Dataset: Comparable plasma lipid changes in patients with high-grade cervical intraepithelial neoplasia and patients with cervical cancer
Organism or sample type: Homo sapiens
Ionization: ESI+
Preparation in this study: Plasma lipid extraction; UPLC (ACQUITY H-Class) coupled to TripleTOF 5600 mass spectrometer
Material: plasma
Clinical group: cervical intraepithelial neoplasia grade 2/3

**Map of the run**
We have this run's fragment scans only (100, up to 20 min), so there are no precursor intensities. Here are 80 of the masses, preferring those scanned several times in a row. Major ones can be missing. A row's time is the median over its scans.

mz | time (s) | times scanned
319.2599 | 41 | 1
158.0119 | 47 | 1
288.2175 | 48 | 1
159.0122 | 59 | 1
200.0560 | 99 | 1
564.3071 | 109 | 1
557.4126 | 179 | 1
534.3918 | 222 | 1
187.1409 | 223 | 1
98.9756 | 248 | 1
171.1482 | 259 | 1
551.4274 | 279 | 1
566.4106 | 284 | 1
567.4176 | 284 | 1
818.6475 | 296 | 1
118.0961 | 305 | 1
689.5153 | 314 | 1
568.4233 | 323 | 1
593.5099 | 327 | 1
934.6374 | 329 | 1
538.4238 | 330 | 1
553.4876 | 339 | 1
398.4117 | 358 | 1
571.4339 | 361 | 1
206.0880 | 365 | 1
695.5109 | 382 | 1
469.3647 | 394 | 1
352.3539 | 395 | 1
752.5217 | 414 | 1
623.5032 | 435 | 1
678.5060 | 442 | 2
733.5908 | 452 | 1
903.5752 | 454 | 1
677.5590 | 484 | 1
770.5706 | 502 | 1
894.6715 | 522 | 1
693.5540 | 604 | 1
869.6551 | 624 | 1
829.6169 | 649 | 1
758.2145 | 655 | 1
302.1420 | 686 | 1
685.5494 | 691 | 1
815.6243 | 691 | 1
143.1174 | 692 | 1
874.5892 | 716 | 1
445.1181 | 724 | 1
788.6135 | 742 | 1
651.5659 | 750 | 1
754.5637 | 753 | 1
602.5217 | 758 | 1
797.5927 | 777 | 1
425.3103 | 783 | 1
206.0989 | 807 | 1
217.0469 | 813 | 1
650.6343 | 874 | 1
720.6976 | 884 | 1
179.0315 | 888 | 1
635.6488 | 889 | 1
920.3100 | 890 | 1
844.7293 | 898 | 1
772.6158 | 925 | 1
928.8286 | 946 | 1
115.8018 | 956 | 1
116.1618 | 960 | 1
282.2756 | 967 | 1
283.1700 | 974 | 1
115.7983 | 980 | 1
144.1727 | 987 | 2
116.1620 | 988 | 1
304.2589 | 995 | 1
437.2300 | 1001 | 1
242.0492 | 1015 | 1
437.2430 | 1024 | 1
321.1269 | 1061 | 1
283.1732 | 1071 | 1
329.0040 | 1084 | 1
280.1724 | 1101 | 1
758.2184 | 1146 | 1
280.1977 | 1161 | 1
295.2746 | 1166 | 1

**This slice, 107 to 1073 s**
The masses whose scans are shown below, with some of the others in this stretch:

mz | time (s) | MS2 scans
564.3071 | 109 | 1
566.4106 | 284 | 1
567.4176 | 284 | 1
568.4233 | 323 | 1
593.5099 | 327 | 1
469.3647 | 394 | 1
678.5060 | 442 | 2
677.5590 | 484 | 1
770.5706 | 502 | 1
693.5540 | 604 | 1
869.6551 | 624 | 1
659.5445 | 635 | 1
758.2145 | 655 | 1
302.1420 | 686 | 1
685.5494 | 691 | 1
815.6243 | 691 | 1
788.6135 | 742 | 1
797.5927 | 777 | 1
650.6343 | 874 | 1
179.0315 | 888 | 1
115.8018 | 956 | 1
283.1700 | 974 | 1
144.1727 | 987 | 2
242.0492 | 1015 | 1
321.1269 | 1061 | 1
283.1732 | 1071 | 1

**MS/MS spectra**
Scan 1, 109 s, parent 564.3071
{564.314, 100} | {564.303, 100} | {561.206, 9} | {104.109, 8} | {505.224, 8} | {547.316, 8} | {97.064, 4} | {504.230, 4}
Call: Ion formula probably C28H48NNaO7P+. This ion alone may not settle the call.

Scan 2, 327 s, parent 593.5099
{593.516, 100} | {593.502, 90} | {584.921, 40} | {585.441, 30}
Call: Likely inorganic or metal-containing ion.

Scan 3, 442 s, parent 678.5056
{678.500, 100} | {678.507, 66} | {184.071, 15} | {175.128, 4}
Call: Ion formula probably C36H73NO8P+.

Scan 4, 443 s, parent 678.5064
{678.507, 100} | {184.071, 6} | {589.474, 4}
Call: Ion formula probably C36H73NO8P+.

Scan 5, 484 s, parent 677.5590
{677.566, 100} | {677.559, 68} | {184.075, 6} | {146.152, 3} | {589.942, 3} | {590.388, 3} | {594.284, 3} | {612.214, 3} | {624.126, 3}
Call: C37H78N2O6P+; most likely C37H77N2O6P as [M+H]+. No structure assigned.

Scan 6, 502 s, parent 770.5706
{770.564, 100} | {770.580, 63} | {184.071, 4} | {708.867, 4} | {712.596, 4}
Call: Ion formula probably C43H81NO8P+.

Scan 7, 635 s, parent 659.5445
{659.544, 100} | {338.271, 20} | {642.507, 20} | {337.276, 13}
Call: Likely inorganic or metal-containing ion.

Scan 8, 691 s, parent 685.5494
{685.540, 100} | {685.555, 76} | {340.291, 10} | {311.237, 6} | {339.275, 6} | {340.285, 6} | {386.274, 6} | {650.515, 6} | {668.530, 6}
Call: Ion formula probably C42H73N2O5+.
Peak assignments:
311.237: C22H31O+
340.285: C20H38NO3+
650.515: C42H68NO4+ loss of H2O + NH3
668.530: C42H70NO5+ loss of NH3
685.555: precursor

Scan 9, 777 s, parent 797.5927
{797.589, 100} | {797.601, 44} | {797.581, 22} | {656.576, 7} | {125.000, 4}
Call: A weak lead: SM 38:1;O2, C43H87N2O6P, [M+K]+. This ion alone may not settle the call.
Peak assignments:
656.576: C41H79KNO2+
797.589: precursor
797.601: precursor

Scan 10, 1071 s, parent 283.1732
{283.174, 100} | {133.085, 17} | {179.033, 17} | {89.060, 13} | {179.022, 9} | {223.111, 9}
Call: Ion formula probably C12H27O7+. This scan alone may not settle the call.

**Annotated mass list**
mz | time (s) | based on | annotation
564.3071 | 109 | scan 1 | tentatively C28H48NNaO7P+
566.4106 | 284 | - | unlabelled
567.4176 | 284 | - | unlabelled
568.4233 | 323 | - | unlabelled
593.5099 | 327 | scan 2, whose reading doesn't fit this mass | unlabelled
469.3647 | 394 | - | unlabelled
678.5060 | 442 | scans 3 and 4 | tentatively C36H73NO8P+
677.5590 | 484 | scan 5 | probably C37H77N2O6P [M+H]+
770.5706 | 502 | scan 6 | tentatively C43H81NO8P+
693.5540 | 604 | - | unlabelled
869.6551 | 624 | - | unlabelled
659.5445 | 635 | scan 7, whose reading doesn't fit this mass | unlabelled
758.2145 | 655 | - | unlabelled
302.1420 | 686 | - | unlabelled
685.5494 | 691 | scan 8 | tentatively C42H73N2O5+
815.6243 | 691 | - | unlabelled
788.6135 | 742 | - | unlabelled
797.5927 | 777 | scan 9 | tentatively SM 38:1;O2, C43H87N2O6P [M+K]+
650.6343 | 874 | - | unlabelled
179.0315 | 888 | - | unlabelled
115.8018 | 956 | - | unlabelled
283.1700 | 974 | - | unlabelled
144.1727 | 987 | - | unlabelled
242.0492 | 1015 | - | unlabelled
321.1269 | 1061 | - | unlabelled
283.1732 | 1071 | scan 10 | tentatively C12H27O7+